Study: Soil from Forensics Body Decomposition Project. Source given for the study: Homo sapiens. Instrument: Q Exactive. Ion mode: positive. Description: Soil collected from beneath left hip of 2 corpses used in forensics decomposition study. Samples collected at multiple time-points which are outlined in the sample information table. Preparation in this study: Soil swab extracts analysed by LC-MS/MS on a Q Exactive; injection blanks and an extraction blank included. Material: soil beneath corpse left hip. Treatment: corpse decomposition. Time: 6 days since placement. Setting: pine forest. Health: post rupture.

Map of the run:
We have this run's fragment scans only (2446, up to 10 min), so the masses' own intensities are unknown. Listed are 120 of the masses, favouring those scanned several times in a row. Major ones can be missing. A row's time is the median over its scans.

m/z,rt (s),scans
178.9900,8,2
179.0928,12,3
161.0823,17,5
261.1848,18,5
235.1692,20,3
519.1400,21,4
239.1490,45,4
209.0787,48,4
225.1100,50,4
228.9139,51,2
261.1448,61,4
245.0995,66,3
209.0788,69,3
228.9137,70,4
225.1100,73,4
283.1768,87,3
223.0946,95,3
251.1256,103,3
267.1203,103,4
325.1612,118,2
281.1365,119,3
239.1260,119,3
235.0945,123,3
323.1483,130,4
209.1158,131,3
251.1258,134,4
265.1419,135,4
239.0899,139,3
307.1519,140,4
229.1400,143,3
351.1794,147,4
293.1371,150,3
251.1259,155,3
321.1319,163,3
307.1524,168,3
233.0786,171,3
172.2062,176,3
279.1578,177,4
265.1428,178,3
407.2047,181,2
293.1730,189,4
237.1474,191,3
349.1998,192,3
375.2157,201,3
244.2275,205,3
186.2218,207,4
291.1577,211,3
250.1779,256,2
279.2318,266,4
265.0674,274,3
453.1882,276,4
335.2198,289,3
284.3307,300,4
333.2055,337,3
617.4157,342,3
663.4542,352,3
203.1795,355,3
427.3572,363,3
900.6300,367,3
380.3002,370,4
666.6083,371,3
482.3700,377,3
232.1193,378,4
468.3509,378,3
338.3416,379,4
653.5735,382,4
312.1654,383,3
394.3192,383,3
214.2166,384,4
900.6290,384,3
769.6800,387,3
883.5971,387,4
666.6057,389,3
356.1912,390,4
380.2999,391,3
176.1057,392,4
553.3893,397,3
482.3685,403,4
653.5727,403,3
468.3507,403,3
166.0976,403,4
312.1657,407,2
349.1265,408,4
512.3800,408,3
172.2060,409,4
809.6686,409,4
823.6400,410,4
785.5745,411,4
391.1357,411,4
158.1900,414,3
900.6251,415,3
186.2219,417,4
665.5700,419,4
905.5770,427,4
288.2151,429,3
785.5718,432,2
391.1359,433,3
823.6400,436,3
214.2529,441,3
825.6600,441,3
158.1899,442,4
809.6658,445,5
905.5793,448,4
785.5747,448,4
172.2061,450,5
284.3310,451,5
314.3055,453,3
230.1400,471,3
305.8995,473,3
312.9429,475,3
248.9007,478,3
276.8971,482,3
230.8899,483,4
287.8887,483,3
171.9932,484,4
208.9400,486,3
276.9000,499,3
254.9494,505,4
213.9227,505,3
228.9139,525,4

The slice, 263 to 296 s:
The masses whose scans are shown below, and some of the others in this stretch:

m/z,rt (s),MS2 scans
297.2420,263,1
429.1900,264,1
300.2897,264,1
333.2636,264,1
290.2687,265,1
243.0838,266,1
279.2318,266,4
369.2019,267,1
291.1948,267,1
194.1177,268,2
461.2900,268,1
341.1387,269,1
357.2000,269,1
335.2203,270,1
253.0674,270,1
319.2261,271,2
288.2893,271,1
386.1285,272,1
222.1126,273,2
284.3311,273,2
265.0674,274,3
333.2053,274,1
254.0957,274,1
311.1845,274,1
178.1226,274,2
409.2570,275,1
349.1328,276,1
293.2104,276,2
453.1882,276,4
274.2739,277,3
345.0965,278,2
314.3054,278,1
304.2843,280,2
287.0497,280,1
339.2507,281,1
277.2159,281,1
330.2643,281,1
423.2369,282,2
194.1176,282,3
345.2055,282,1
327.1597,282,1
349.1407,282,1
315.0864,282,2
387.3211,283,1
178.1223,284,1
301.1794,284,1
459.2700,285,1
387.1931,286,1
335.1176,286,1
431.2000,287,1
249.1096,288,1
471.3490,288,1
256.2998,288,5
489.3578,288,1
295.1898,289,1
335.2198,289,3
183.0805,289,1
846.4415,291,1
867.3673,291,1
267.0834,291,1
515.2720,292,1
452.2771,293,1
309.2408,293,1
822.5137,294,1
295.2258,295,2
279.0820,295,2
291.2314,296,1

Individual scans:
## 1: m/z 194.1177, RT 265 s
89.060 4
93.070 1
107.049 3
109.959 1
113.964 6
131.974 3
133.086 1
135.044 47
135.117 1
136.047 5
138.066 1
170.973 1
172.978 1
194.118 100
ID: Composition C11H16NO2+; not identified further. Estimated probability 0.99.
Peak assignments:
m/z 107.049 C7H7O+ (C4H9NO lost)
m/z 135.044 C8H7O2+ (C3H9N lost)
m/z 194.118 C11H16NO2+ precursor

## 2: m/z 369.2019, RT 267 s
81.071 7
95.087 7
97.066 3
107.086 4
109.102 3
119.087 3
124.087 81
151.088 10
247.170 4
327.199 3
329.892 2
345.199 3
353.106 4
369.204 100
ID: Likely formula C21H30O4 ([M+Na]+, ion C21H30NaO4+). A better scan would help confirm this. Estimated probability 0.80.
Peak assignments:
m/z 81.071 C6H9+
m/z 95.087 C7H11+
m/z 107.086 C8H11+
m/z 247.170 C16H23O2+
m/z 369.204 C21H30NaO4+ precursor
Ranked candidates for C21H30O4 [M+Na]+:
Corticosterone, CC12CCC(=O)C=C1CCC1C2C(O)CC2(C)C(C(=O)CO)CCC12 12%
Algestone, CC(=O)C1(O)C(O)CC2C3CCC4=CC(=O)CCC4(C)C3CCC21C 6%
21-Deoxycortisol, CC(=O)C1(O)CCC2C3CCC4=CC(=O)CCC4(C)C3C(O)CC21C 4%
COC1OC(=O)C=C1CCC1(C)C(C)CCC2(C)C(C)=C(C=O)CC21 3%
Methyl 7,15-dihydroxydehydroabietate, COC(=O)C1(C)CCCC2(C)c3ccc(C(C)(C)O)cc3C(O)CC12 3%
not listed 72%

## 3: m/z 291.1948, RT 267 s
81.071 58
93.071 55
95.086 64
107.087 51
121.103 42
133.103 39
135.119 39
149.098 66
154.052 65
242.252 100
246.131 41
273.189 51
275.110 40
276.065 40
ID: By mass alone: 95.086 C7H11+.

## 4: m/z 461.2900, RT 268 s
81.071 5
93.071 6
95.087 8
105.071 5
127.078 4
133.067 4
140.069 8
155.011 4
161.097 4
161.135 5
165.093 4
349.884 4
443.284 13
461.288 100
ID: Ion formula probably C27H41O6+. The call may need more than this one scan.

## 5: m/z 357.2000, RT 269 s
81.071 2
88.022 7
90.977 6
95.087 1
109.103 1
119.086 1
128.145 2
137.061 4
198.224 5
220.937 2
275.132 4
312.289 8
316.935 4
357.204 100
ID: By mass alone: 119.086 C9H11+, 95.087 C7H11+.

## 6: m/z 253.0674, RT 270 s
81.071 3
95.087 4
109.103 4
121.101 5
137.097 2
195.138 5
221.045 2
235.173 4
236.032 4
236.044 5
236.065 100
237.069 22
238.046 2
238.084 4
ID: Candidate ion formulas, none certain: C16H13OS+, score 0.47.

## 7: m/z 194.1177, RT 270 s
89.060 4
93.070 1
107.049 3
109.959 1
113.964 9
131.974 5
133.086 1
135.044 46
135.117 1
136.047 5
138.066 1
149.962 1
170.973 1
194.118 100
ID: Composition C11H16NO2+; not identified further. Estimated probability 0.99.
Peak assignments:
m/z 107.049 C7H7O+ (C4H9NO lost)
m/z 135.044 C8H7O2+ (C3H9N lost)
m/z 194.118 C11H16NO2+ precursor

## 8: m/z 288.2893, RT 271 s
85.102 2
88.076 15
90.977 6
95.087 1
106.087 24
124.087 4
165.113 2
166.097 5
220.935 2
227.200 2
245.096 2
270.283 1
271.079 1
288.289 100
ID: Composition C17H38NO2+; not identified further. A better scan would help confirm this. Estimated probability 0.95.
Peak assignments:
m/z 85.102 C6H13+
m/z 88.076 C4H10NO+
m/z 106.087 C4H12NO2+
m/z 288.289 C17H38NO2+ precursor
Ranked candidates for C17H34O2 [M+NH4]+:
FA 17:0, CCCCCCCCCCCCCCCCC(=O)O 29%
Methyl hexadecanoate, CCCCCCCCCCCCCCCC(=O)OC 27%
not listed 44%

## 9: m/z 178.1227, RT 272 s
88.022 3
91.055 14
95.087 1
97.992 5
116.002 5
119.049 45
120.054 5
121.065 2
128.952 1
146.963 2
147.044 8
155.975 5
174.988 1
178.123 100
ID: Composition C11H16NO+; not identified further. Estimated probability 1.00.
Peak assignments:
m/z 91.055 C7H7+ (C4H9NO lost)
m/z 119.049 C8H7O+ (C3H9N lost)
m/z 121.065 C8H9O+ (C3H7N lost)
m/z 178.123 C11H16NO+ precursor

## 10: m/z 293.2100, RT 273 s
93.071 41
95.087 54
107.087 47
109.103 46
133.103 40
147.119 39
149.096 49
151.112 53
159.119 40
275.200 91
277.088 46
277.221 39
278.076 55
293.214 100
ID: Mass differences fit H2O to 275.200.

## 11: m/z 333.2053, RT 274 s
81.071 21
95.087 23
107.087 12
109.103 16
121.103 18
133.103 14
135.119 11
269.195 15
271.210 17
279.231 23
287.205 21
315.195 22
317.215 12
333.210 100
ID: Mass differences fit H2O to 315.195. By mass alone: 81.071 C6H9+.

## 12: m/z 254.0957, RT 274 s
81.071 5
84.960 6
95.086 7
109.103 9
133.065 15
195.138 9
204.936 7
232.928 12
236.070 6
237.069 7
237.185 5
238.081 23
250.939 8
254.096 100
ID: Mass differences fit NH3 to 237.069. By mass alone: 95.086 C7H11+.

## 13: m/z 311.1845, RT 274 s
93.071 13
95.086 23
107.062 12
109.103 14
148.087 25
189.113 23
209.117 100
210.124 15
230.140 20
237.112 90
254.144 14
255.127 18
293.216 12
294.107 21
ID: Ion formula probably C17H27O5+. Estimated probability 0.58.
Peak assignments:
m/z 95.086 C7H11+
m/z 189.113 C9H17O4+
m/z 209.117 C12H17O3+
m/z 237.112 C13H17O4+ (C4H10O lost)

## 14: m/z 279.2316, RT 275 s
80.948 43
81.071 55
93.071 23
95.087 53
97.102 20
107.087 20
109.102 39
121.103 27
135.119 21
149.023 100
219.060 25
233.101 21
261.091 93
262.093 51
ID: Ion formula probably C18H31O2+. A better scan would help confirm this.

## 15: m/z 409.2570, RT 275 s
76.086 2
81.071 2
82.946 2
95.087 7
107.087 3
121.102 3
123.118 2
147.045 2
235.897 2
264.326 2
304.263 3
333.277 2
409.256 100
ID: Ion formula probably C23H37O6+. A better scan would help confirm this.

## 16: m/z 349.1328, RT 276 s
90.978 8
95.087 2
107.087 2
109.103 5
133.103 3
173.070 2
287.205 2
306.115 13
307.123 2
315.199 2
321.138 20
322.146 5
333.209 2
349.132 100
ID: Mass differences fit CO to 321.138, C2H2O to 307.123. By mass alone: 95.087 C7H11+.

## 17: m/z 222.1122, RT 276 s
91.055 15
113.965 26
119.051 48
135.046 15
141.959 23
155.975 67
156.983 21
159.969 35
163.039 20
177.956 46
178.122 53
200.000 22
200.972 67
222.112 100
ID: Composition C12H16NO3+; not identified further. Some main peaks are unassigned, so the spectrum may be mixed.

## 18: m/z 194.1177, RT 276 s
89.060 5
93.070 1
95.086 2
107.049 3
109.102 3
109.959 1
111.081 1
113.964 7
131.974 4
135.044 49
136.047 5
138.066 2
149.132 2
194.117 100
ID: Composition C11H16NO2+; not identified further. Estimated probability 0.99.
Peak assignments:
m/z 107.049 C7H7O+ (C4H9NO lost)
m/z 109.102 C8H13+ (C3H3NO2 lost)
m/z 135.044 C8H7O2+ (C3H9N lost)
m/z 194.117 C11H16NO2+ precursor

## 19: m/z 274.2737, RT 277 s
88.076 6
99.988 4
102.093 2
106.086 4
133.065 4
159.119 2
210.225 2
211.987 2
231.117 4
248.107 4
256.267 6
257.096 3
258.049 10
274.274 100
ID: Composition C16H36NO2+; not identified further.

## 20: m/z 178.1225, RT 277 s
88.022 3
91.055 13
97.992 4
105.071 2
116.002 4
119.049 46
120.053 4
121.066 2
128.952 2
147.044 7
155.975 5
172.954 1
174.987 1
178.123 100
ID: Composition C11H16NO+; not identified further. Estimated probability 1.00.
Peak assignments:
m/z 91.055 C7H7+ (C4H9NO lost)
m/z 119.049 C8H7O+ (C3H9N lost)
m/z 178.123 C11H16NO+ precursor

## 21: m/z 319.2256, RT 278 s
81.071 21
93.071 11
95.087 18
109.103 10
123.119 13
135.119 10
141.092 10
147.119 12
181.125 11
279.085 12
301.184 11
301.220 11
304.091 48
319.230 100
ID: Composition C20H31O3+; not identified further. A better scan would help confirm this.

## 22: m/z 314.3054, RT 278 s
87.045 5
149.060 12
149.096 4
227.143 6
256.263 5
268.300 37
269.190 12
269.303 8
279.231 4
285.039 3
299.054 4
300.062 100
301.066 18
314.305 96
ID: Ion formula probably C19H40NO2+.

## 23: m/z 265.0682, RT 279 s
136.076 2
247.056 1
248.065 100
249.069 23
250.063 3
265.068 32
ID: Candidate ion formulas, none certain: C8H13N2O8+, score 0.29.

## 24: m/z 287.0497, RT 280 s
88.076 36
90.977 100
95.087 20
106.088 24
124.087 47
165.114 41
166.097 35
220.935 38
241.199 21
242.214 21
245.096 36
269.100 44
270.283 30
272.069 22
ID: No confident match or formula.

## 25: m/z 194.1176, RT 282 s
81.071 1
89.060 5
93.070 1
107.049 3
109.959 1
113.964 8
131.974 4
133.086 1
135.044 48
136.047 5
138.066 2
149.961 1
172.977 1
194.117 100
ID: Composition C11H16NO2+; not identified further. Estimated probability 0.99.
Peak assignments:
m/z 107.049 C7H7O+ (C4H9NO lost)
m/z 135.044 C8H7O2+ (C3H9N lost)
m/z 194.117 C11H16NO2+ precursor

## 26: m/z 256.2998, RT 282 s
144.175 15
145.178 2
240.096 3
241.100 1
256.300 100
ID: Composition C17H38N+; not identified further. Estimated probability 0.98. Likely class: Organonitrogen compounds.
Peak assignments:
m/z 144.175 C9H22N+
m/z 256.300 C17H38N+ precursor

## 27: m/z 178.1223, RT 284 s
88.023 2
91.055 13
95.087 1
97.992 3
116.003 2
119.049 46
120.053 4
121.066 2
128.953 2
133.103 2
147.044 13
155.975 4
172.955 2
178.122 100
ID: Composition C11H16NO+; not identified further. Estimated probability 1.00.
Peak assignments:
m/z 91.055 C7H7+ (C4H9NO lost)
m/z 119.049 C8H7O+ (C3H9N lost)
m/z 178.122 C11H16NO+ precursor

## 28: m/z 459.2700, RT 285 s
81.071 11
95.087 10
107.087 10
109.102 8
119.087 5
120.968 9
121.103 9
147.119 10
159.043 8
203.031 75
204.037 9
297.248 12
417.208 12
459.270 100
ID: By mass alone: 119.087 C9H11+, 109.102 C8H13+.

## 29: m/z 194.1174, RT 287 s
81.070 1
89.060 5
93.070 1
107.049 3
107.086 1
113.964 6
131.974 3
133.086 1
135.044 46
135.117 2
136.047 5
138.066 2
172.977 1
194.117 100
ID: Composition C11H16NO2+; not identified further. Estimated probability 0.99.
Peak assignments:
m/z 107.049 C7H7O+ (C4H9NO lost)
m/z 135.044 C8H7O2+ (C3H9N lost)
m/z 194.117 C11H16NO2+ precursor

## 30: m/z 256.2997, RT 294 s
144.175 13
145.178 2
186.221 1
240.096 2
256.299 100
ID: Composition C17H38N+; not identified further. Estimated probability 1.00. Likely class: Organonitrogen compounds.
Peak assignments:
m/z 144.175 C9H22N+
m/z 186.221 C12H28N+ (C5H10 lost)
m/z 256.299 C17H38N+ precursor

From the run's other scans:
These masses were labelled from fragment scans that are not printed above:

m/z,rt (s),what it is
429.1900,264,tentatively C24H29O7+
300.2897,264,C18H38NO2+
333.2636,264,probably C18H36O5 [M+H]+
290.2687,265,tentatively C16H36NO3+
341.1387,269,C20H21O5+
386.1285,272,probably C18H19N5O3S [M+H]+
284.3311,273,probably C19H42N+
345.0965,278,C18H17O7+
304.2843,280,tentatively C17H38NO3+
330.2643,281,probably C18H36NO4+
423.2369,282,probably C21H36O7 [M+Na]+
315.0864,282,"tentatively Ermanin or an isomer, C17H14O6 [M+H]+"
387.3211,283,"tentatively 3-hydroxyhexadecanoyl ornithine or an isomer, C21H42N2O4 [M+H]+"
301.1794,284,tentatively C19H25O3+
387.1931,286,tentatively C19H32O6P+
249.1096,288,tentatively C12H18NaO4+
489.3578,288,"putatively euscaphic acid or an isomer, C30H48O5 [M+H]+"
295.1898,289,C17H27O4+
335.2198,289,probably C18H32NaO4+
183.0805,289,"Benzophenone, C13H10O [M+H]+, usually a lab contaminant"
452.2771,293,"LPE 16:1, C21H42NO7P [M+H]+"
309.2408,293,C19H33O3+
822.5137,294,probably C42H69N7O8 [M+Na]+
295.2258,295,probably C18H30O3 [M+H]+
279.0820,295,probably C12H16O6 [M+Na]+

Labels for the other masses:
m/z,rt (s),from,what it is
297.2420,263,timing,probably [M+H-2H2O]+ of the molecule that gives 333.2636 (C18H36O5)
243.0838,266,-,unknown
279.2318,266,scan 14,tentatively C18H31O2+
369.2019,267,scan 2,probably C21H30O4 [M+Na]+
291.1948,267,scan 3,unknown
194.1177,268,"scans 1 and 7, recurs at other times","C11H16NO2+ (perhaps background, or a peak's tail)"
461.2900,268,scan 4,tentatively C27H41O6+
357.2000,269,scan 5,unknown
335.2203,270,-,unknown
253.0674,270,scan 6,unknown
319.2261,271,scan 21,probably C20H31O3+
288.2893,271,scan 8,probably C17H38NO2+
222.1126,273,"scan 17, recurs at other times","probably C12H16NO3+ (the spectrum may be mixed) (perhaps background, or a peak's tail)"
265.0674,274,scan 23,unknown
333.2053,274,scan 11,unknown
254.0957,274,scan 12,unknown
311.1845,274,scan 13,tentatively C17H27O5+
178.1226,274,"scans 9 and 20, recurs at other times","C11H16NO+ (perhaps background, or a peak's tail)"
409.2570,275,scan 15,tentatively C23H37O6+
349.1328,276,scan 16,unknown
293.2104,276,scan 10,unknown
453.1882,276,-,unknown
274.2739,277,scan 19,probably C16H36NO2+
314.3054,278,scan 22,tentatively C19H40NO2+
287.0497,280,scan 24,unknown
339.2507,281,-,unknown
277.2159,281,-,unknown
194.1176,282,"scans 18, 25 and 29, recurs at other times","C11H16NO2+ (perhaps background, or a peak's tail)"
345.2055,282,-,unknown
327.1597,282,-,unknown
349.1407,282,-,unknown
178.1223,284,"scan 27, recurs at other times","C11H16NO+ (perhaps background, or a peak's tail)"
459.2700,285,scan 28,unknown
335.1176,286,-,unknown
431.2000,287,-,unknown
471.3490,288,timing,probably [M+H-H2O]+ of the molecule that gives 489.3578 (putatively euscaphic acid or an isomer)
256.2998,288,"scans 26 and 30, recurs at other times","C17H38N+ (perhaps background, or a peak's tail)"
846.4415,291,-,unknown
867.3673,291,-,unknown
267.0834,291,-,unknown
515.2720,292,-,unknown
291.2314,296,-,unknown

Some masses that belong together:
- At 264 s, 2 masses probably come from one molecule, C18H36O5: 333.2636 [M+H]+ and 297.2420 [M+H-2H2O]+.
- At 288 s, 2 masses probably come from one molecule, putatively euscaphic acid or an isomer (C30H48O5): 489.3578 [M+H]+ and 471.3490 [M+H-H2O]+.